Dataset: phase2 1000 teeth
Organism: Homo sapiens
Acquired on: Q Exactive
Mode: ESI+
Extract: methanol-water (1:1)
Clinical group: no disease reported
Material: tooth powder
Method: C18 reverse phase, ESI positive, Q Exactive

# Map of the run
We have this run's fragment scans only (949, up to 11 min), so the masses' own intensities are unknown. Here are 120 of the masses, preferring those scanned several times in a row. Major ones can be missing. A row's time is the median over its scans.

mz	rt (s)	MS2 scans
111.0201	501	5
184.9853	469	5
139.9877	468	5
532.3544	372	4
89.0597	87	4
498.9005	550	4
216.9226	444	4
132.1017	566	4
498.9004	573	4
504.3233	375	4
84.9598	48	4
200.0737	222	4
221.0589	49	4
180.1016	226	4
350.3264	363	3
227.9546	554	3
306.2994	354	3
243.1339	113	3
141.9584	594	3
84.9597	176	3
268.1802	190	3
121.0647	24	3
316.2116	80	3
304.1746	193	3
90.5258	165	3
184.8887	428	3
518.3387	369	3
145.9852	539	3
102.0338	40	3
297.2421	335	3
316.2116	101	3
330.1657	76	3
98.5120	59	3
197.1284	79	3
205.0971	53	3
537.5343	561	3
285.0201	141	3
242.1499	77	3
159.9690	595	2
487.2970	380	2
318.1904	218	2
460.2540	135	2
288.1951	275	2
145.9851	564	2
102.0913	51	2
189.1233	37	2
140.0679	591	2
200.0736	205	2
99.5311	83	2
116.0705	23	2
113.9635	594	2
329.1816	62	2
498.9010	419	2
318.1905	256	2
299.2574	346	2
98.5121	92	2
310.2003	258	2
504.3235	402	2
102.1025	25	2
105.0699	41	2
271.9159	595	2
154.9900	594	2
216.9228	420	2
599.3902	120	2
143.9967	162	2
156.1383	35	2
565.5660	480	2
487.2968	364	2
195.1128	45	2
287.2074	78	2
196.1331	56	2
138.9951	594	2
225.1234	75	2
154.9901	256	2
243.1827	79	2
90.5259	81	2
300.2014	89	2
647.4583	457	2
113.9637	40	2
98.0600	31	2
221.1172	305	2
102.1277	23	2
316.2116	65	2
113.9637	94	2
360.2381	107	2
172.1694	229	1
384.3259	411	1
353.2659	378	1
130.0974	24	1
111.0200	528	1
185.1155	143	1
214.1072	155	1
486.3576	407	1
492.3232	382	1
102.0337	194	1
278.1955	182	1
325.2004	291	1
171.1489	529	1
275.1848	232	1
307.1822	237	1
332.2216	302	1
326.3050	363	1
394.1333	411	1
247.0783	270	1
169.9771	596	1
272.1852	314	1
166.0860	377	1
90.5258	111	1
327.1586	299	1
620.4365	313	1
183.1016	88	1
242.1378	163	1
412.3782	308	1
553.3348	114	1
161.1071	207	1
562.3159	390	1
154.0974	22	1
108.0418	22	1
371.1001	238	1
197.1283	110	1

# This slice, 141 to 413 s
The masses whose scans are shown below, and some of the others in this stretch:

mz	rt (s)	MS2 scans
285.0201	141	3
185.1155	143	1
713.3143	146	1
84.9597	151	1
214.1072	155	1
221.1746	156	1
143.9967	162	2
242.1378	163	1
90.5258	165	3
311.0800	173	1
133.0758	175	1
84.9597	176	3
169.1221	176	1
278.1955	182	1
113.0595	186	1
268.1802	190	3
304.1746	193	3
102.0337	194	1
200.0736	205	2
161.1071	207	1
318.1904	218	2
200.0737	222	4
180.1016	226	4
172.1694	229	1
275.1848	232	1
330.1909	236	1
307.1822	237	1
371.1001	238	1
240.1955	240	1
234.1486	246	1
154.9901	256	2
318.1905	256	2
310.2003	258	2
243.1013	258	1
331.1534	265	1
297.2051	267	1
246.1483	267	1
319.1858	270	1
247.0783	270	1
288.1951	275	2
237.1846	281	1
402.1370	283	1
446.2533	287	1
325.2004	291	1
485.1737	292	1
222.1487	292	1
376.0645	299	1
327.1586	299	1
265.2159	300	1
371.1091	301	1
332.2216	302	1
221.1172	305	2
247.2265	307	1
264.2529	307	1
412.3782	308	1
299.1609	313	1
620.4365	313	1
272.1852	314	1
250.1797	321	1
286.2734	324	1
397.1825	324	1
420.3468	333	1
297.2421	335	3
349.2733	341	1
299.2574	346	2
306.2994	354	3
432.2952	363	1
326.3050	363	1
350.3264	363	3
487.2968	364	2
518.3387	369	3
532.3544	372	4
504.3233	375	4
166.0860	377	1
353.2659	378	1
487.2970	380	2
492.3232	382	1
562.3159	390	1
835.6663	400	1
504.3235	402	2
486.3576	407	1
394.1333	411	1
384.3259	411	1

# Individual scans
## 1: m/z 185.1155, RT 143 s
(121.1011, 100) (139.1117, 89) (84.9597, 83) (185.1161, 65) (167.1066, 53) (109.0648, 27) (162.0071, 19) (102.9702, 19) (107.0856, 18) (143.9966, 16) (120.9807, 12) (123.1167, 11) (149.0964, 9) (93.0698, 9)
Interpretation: By mass alone: 139.1117 C9H15O+, 123.1167 C9H15+, 121.1011 C9H13+, 109.0648 C7H9O+, 107.0856 C8H11+, 93.0698 C7H9+.

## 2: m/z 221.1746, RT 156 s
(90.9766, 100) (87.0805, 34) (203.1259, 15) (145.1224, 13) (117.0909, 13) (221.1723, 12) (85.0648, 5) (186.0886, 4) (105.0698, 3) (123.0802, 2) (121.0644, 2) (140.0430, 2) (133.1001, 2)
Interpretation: C11H25O4+; most likely C11H24O4 as [M+H]+. No structure assigned.

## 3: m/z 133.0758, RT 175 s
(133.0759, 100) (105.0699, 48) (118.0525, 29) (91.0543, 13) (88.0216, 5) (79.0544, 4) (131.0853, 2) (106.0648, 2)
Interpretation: The ion is C8H9N2+.

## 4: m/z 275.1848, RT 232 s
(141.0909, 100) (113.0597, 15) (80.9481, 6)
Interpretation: Ion formula probably C14H27O5+.
Assigned peaks:
- 113.0597: C6H9O2+
- 141.0909: C8H13O2+

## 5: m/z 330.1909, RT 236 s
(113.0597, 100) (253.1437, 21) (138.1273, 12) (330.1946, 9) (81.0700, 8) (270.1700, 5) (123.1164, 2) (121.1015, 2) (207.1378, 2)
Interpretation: The ion is C16H28NO6+. This ion alone may not settle the call.
Assigned peaks:
- 81.0700: C6H9+
- 113.0597: C6H9O2+
- 138.1273: C9H16N+
- 253.1437: C14H21O4+
- 270.1700: C14H24NO4+
- 330.1946: C16H28NO6+ (precursor)

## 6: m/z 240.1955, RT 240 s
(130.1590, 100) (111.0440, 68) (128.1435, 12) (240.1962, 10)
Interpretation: C14H26NO2+; most likely C14H25NO2 as [M+H]+. No structure assigned.
Assigned peaks:
- 111.0440: C6H7O2+
- 128.1435: C8H18N+
- 130.1590: C8H20N+
- 240.1962: C14H26NO2+ (precursor)
Chance of each structure for C14H25NO2 [M+H]+:
- [5-[(octylamino)methyl]furan-2-yl]methanol, CCCCCCCCNCc1ccc(CO)o1: 45%
- [5-[(dibutylamino)methyl]furan-2-yl]methanol, CCCCN(CCCC)Cc1ccc(CO)o1: 24%
- [5-[[bis(2-methylpropyl)amino]methyl]furan-2-yl]methanol, CC(C)CN(Cc1ccc(CO)o1)CC(C)C: 4%
- something else: 27%

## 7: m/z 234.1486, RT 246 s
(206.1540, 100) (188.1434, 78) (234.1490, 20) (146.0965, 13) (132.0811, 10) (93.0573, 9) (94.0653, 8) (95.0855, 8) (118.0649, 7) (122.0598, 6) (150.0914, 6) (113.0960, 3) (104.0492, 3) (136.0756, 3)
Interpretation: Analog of fusaric acid (CCCCc1ccc(C(=O)O)nc1); mass difference +54.0470, +C4H6. 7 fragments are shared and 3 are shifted. Formula C14H19NO2, [M+H]+. The formula is firmer than the structure.
Assigned peaks:
- 94.0653: C6H8N+
- 104.0492: C7H6N+
- 118.0649: C8H8N+
- 132.0811: C9H10N+
- 146.0965: C10H12N+
- 188.1434: C13H18N+
- 206.1540: C13H20NO+
- 234.1490: C14H20NO2+ (precursor)

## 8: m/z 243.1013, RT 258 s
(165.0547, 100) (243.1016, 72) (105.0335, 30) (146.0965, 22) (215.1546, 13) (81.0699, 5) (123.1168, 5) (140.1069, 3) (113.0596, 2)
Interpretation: C15H15O3+; most likely C15H14O3 as [M+H]+. No structure assigned. Class: Benzene and substituted derivatives.
Assigned peaks:
- 81.0699: C6H9+
- 105.0335: C7H5O+
- 165.0547: C9H9O3+
- 243.1016: C15H15O3+ (precursor)

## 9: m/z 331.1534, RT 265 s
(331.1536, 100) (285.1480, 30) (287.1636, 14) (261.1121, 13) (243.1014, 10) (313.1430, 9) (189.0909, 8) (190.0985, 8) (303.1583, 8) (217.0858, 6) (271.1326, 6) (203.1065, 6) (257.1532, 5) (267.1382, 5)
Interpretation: The ion is C19H23O5+.
Assigned peaks:
- 189.0909: C12H13O2+
- 190.0985: C12H14O2+•
- 203.1065: C13H15O2+
- 217.0858: C13H13O3+
- 243.1014: C15H15O3+
- 257.1532: C17H21O2+
- 261.1121: C15H17O4+
- 267.1382: C18H19O2+
- 271.1326: C17H19O3+
- 285.1480: C18H21O3+
- 287.1636: C18H23O3+
- 303.1583: C18H23O4+
- 313.1430: C19H21O4+
- 331.1536: C19H23O5+ (precursor)

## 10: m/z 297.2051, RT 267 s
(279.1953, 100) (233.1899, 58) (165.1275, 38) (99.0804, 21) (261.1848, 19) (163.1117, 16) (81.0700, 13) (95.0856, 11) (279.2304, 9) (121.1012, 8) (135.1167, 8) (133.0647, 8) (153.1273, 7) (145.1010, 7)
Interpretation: The ion is C17H29O4+.
Assigned peaks:
- 81.0700: C6H9+
- 95.0856: C7H11+
- 99.0804: C6H11O+
- 121.1012: C9H13+
- 133.0647: C9H9O+
- 135.1167: C10H15+
- 145.1010: C11H13+
- 153.1273: C10H17O+
- 163.1117: C11H15O+
- 165.1275: C11H17O+
- 233.1899: C16H25O+
- 261.1848: C17H25O2+
- 279.1953: C17H27O3+

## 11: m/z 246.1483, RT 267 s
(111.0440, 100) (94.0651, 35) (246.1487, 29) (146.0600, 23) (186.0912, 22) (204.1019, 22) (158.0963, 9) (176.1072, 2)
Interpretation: C15H20NO2+; most likely C15H19NO2 as [M+H]+. No structure assigned.
Assigned peaks:
- 94.0651: C6H8N+
- 111.0440: C6H7O2+
- 146.0600: C9H8NO+
- 158.0963: C11H12N+
- 186.0912: C12H12NO+
- 204.1019: C12H14NO2+
- 246.1487: C15H20NO2+ (precursor)

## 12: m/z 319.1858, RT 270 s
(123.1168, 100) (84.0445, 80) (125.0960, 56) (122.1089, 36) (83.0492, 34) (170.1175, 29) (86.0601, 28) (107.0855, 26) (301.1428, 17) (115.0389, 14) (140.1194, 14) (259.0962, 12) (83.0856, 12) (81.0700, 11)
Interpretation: Candidate ion formulas, none certain: C14H27N2O6+ 0.87; C15H31N2OS2+ 0.11. The first would be C14H26N2O6 as [M+H]+. Assuming C14H27N2O6+: fragment formulas: 170.1175 C9H16NO2+, 125.0960 C8H13O+, 123.1168 C9H15+, 115.0389 C5H7O3+, 107.0855 C8H11+, 86.0601 C4H8NO+, 84.0445 C4H6NO+, 83.0856 C6H11+, 83.0492 C5H7O+, 81.0700 C6H9+.

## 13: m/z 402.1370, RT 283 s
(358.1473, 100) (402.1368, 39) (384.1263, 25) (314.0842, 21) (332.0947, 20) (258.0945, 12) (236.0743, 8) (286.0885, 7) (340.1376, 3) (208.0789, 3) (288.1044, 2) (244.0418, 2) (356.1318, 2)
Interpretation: Formula only (level 4): ion C21H24NO5S+; adduct uncertain.
Assigned peaks:
- 236.0743: C12H14NO2S+
- 258.0945: C15H16NOS+
- 286.0885: C16H16NO2S+
- 314.0842: C17H16NO3S+
- 332.0947: C17H18NO4S+
- 358.1473: C20H24NO3S+
- 384.1263: C21H22NO4S+
- 402.1368: C21H24NO5S+ (precursor)

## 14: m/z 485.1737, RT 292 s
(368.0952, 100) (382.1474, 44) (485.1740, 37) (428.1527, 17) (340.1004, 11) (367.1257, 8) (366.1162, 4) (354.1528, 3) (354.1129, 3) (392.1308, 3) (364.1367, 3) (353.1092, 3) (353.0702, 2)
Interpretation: C25H29N2O6S+; most likely C25H28N2O6S as [M+H]+. No structure assigned. Class: Carboxylic acids and derivatives.
Assigned peaks:
- 340.1004: C19H18NO3S+
- 367.1257: C24H19N2S+
- 368.0952: C20H18NO4S+
- 382.1474: C22H24NO3S+
- 428.1527: C23H26NO5S+
- 485.1740: C25H29N2O6S+ (precursor)

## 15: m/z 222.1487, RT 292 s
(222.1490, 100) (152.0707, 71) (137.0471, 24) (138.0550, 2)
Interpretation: The ion is C13H20NO2+. Class: Benzene and substituted derivatives.
Assigned peaks:
- 137.0471: C7H7NO2+•
- 152.0707: C8H10NO2+
- 222.1490: C13H20NO2+ (precursor)

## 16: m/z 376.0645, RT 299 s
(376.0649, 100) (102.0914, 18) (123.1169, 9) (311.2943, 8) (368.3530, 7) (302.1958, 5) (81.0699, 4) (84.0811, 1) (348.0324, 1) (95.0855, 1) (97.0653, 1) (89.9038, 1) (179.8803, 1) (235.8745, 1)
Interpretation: C16H19NNaO4S2+; most likely C16H19NO4S2 as [M+Na]+. No structure assigned. Class: Benzene and substituted derivatives. This ion alone may not settle the call.
Assigned peaks:
- 81.0699: C6H9+
- 84.0811: C5H10N+
- 102.0914: C5H12NO+
- 123.1169: C9H15+
- 348.0324: C14H15NNaO4S2+
- 376.0649: C16H19NNaO4S2+ (precursor)

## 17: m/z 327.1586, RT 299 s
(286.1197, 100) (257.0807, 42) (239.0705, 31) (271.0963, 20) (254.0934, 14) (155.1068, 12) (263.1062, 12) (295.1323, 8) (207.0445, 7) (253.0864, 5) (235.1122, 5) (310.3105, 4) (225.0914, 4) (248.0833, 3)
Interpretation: The ion is C20H23O4+.
Assigned peaks:
- 155.1068: C9H15O2+
- 235.1122: C17H15O+
- 239.0705: C15H11O3+
- 253.0864: C16H13O3+
- 254.0934: C16H14O3+•
- 257.0807: C15H13O4+
- 263.1062: C18H15O2+
- 271.0963: C16H15O4+
- 286.1197: C17H18O4+•
- 295.1323: C19H19O3+

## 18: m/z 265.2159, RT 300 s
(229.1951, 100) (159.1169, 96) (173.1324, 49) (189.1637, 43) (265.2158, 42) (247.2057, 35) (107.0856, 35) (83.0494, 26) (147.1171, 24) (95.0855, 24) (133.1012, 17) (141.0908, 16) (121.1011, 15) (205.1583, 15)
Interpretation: The ion is C17H29O2+.
Assigned peaks:
- 83.0494: C5H7O+
- 95.0855: C7H11+
- 107.0856: C8H11+
- 121.1011: C9H13+
- 133.1012: C10H13+
- 141.0908: C8H13O2+
- 147.1171: C11H15+
- 189.1637: C14H21+
- 205.1583: C14H21O+
- 229.1951: C17H25+
- 247.2057: C17H27O+
- 265.2158: C17H29O2+ (precursor)

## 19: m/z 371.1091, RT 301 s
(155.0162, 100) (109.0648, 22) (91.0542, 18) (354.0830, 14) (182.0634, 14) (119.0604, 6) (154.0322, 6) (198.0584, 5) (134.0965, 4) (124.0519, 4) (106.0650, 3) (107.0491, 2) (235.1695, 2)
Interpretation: Elutes with scan 16, and the two masses fit one molecule, C16H19NO4S2, as [M+Na]+ there and [M+NH4]+ here. So this ion is probably C16H23N2O4S2+.
Assigned peaks:
- 91.0542: C7H7+
- 109.0648: C7H9O+
- 119.0604: C7H7N2+
- 134.0965: C9H12N+
- 154.0322: C7H8NOS+
- 155.0162: C7H7O2S+
- 182.0634: C9H12NOS+
- 198.0584: C9H12NO2S+
- 354.0830: C16H20NO4S2+

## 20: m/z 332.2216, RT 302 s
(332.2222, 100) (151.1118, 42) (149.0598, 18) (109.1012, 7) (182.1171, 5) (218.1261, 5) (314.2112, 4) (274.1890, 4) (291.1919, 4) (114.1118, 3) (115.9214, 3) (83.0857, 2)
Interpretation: The ion is C20H30NO3+.
Assigned peaks:
- 83.0857: C6H11+
- 109.1012: C8H13+
- 149.0598: C9H9O2+
- 151.1118: C10H15O+
- 182.1171: C10H16NO2+
- 314.2112: C20H28NO2+
- 332.2222: C20H30NO3+ (precursor)

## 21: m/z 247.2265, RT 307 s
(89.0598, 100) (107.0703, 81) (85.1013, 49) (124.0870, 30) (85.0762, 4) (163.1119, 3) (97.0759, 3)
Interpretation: [M+H]+ of C14H30O3; a weak lead is 2-(2-decoxyethoxy)ethanol, CCCCCCCCCCOCCOCCO or something close to it. Class: Organooxygen compounds.
Assigned peaks:
- 85.1013: C6H13+
- 107.0703: C4H11O3+

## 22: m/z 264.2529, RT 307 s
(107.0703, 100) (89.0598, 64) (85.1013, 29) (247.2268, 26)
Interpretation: Appears at about the same time as scan 21, and together they fit one molecule, C14H30O3, as [M+H]+ there and [M+NH4]+ here. That would make the ion C14H34NO3+.
Assigned peaks:
- 85.1013: C6H13+
- 107.0703: C4H11O3+
- 247.2268: C14H31O3+
Chance of each structure for C14H30O3 [M+NH4]+:
- 2-(2-decoxyethoxy)ethanol, CCCCCCCCCCOCCOCCO: 30%
- 2-[2-(8-methylnonoxy)ethoxy]ethanol, CC(C)CCCCCCCOCCOCCO: 7%
- something else: 63%

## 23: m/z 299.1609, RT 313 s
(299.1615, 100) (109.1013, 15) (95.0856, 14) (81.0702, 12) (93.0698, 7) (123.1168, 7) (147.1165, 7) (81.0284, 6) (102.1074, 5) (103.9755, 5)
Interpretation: The ion is C17H24NaO3+. This ion alone may not settle the call.
Assigned peaks:
- 81.0702: C6H9+
- 93.0698: C7H9+
- 95.0856: C7H11+
- 109.1013: C8H13+
- 123.1168: C9H15+
- 147.1165: C11H15+
- 299.1615: C17H24NaO3+ (precursor)

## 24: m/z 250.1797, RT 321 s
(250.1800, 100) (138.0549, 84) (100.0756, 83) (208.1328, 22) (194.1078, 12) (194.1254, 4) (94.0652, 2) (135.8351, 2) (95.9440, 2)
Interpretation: C15H24NO2+; most likely C15H23NO2 as [M+H]+. No structure assigned. Class: Benzene and substituted derivatives.
Assigned peaks:
- 100.0756: C5H10NO+
- 138.0549: C7H8NO2+
- 208.1328: C12H18NO2+
- 250.1800: C15H24NO2+ (precursor)

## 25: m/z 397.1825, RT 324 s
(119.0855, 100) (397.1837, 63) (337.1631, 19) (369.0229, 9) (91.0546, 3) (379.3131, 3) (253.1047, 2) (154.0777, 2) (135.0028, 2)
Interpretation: Ion formula probably C18H30NaO8+.
Assigned peaks:
- 119.0855: C9H11+
- 337.1631: C16H26NaO6+
- 397.1837: C18H30NaO8+ (precursor)

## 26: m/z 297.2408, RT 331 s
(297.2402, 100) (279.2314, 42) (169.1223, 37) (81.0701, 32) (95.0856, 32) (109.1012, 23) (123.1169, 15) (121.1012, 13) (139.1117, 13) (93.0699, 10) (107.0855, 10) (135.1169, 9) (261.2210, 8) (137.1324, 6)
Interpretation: C18H32O3, [M+H]+: FA 18:2;O or an isomer (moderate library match). Compound class: fatty acid.
Assigned peaks:
- 81.0701: C6H9+
- 93.0699: C7H9+
- 95.0856: C7H11+
- 107.0855: C8H11+
- 109.1012: C8H13+
- 121.1012: C9H13+
- 123.1169: C9H15+
- 135.1169: C10H15+
- 137.1324: C10H17+
- 139.1117: C9H15O+
- 261.2210: C18H29O+
- 279.2314: C18H31O2+
- 297.2402: C18H33O3+ (precursor)

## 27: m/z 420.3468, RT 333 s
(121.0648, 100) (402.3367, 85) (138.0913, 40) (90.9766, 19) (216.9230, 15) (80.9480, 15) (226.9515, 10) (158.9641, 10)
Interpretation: C26H46NO3+; most likely C26H45NO3 as [M+H]+. No structure assigned. Class: Phenols.
Assigned peaks:
- 121.0648: C8H9O+
- 138.0913: C8H12NO+
- 402.3367: C26H44NO2+
Chance of each structure for C26H45NO3 [M+H]+:
- 12-hydroxy-N-[2-(4-hydroxyphenyl)ethyl]octadecanamide, CCCCCCC(O)CCCCCCCCCCC(=O)NCCc1ccc(O)cc1: 24%
- CCCCCCCCCC(O)CCCCCCCC(=O)NCCc1ccc(O)cc1 (in silico): 3%
- something else: 73%

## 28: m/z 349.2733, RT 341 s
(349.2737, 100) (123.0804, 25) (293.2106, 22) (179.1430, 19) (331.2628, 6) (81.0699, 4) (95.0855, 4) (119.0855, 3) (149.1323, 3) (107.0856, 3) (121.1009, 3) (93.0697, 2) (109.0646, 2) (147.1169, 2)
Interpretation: C22H37O3+; most likely C22H36O3 as [M+H]+. No structure assigned.
Assigned peaks:
- 81.0699: C6H9+
- 93.0697: C7H9+
- 95.0855: C7H11+
- 107.0856: C8H11+
- 109.0646: C7H9O+
- 119.0855: C9H11+
- 121.1009: C9H13+
- 123.0804: C8H11O+
- 147.1169: C11H15+
- 149.1323: C11H17+
- 179.1430: C12H19O+
- 293.2106: C18H29O3+
- 331.2628: C22H35O2+
- 349.2737: C22H37O3+ (precursor)
Chance of each structure for C22H36O3 [M+H]+:
- 12,15-Epoxy-13,14-dimethyleicosa-10,12,14-trienoic acid, CCCCCc1oc(C=CCCCCCCCCC(=O)O)c(C)c1C: 34%
- something else: 66%

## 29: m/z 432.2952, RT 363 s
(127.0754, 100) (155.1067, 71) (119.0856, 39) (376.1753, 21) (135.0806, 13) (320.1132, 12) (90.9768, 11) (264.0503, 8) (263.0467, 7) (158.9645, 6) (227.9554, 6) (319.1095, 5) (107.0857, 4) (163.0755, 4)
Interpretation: Ion formula probably C22H42NO7+.
Assigned peaks:
- 119.0856: C9H11+
- 127.0754: C7H11O2+
- 135.0806: C9H11O+
- 155.1067: C9H15O2+

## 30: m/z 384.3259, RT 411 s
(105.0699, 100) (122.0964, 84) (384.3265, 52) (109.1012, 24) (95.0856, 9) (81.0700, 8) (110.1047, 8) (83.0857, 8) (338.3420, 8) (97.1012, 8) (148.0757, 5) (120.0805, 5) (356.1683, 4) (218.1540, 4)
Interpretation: C26H42NO+; most likely C26H41NO as [M+H]+. No structure assigned. Class: Fatty Acyls.
Assigned peaks:
- 81.0700: C6H9+
- 83.0857: C6H11+
- 95.0856: C7H11+
- 97.1012: C7H13+
- 105.0699: C8H9+
- 109.1012: C8H13+
- 120.0805: C8H10N+
- 122.0964: C8H12N+
- 148.0757: C9H10NO+
- 384.3265: C26H42NO+ (precursor)

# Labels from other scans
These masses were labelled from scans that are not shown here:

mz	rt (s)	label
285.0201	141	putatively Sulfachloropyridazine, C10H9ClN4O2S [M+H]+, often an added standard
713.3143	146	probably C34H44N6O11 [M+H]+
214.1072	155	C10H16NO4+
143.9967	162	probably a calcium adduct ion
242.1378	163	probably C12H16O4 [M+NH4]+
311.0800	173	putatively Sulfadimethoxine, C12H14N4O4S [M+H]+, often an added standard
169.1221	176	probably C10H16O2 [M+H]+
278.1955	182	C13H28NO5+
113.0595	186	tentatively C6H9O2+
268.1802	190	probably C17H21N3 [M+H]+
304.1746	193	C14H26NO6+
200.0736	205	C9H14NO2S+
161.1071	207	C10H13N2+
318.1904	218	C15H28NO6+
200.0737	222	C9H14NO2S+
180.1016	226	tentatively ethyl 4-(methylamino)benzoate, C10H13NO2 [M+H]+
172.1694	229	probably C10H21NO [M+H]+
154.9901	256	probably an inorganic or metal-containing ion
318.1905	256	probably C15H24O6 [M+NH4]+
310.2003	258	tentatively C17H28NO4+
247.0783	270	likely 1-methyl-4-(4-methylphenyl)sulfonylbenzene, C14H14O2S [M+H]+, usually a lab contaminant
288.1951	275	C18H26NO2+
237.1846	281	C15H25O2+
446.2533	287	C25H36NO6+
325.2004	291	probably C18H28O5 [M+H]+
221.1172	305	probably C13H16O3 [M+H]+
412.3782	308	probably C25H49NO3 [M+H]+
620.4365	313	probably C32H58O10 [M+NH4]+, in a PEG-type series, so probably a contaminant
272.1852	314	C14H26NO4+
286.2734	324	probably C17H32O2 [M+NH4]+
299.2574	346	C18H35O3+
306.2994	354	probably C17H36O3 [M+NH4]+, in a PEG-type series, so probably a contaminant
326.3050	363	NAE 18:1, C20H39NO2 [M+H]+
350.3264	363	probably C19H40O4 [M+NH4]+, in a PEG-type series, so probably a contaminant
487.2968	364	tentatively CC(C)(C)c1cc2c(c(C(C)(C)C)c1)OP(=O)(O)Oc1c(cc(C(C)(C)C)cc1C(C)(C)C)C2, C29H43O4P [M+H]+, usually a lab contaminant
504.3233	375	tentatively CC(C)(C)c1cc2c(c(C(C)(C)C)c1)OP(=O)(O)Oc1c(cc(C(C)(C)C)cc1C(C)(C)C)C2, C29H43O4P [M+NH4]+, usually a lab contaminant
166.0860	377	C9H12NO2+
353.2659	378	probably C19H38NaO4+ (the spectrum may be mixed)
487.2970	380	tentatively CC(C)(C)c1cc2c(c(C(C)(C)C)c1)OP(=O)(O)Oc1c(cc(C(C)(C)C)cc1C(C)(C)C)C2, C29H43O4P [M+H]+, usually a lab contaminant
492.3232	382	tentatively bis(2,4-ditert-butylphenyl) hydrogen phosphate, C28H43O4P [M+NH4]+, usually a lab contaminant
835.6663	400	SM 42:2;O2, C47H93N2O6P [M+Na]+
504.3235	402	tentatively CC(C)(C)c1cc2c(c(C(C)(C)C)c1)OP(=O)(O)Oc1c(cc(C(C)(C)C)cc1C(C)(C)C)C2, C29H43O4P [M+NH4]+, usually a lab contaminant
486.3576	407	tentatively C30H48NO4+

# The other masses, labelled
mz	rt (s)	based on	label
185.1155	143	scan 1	no label
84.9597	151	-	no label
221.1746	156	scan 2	probably C11H24O4 [M+H]+
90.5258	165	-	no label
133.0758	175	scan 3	probably C8H9N2+
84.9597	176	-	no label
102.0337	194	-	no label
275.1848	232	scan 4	tentatively C14H27O5+
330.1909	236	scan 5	probably C16H28NO6+
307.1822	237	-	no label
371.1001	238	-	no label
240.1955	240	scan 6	probably C14H25NO2 [M+H]+
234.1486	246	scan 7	probably C14H19NO2 [M+H]+
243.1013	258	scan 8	probably C15H14O3 [M+H]+
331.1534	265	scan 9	C19H23O5+
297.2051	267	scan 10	C17H29O4+
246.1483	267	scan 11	probably C15H19NO2 [M+H]+
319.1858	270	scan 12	no label
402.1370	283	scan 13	C21H24NO5S+
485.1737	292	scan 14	probably C25H28N2O6S [M+H]+
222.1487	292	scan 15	C13H20NO2+
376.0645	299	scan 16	probably C16H19NO4S2 [M+Na]+
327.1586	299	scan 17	C20H23O4+
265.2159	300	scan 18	C17H29O2+
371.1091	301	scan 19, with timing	probably [M+NH4]+ of the molecule that gives 376.0645 (C16H19NO4S2)
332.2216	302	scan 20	C20H30NO3+
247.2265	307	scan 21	tentatively 2-(2-decoxyethoxy)ethanol or an isomer, C14H30O3 [M+H]+, usually a lab contaminant
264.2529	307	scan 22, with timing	probably [M+NH4]+ of the molecule that gives 247.2265 (tentatively 2-(2-decoxyethoxy)ethanol or an isomer), usually a lab contaminant
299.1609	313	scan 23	probably C17H24NaO3+
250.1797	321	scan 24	probably C15H23NO2 [M+H]+
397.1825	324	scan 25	tentatively C18H30NaO8+
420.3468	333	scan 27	probably C26H45NO3 [M+H]+
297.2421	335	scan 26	tentatively FA 18:2;O or an isomer, C18H32O3 [M+H]+
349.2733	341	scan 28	probably C22H36O3 [M+H]+
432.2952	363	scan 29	tentatively C22H42NO7+
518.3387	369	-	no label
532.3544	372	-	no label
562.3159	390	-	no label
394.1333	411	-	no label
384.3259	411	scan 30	probably C26H41NO [M+H]+

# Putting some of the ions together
- At 299 s, 2 masses probably come from one molecule, C16H19NO4S2: 376.0645 [M+Na]+ and 371.1091 [M+NH4]+.
- At 307 s, 2 masses probably come from one molecule, tentatively 2-(2-decoxyethoxy)ethanol or an isomer (C14H30O3), usually a lab contaminant: 247.2265 [M+H]+ and 264.2529 [M+NH4]+.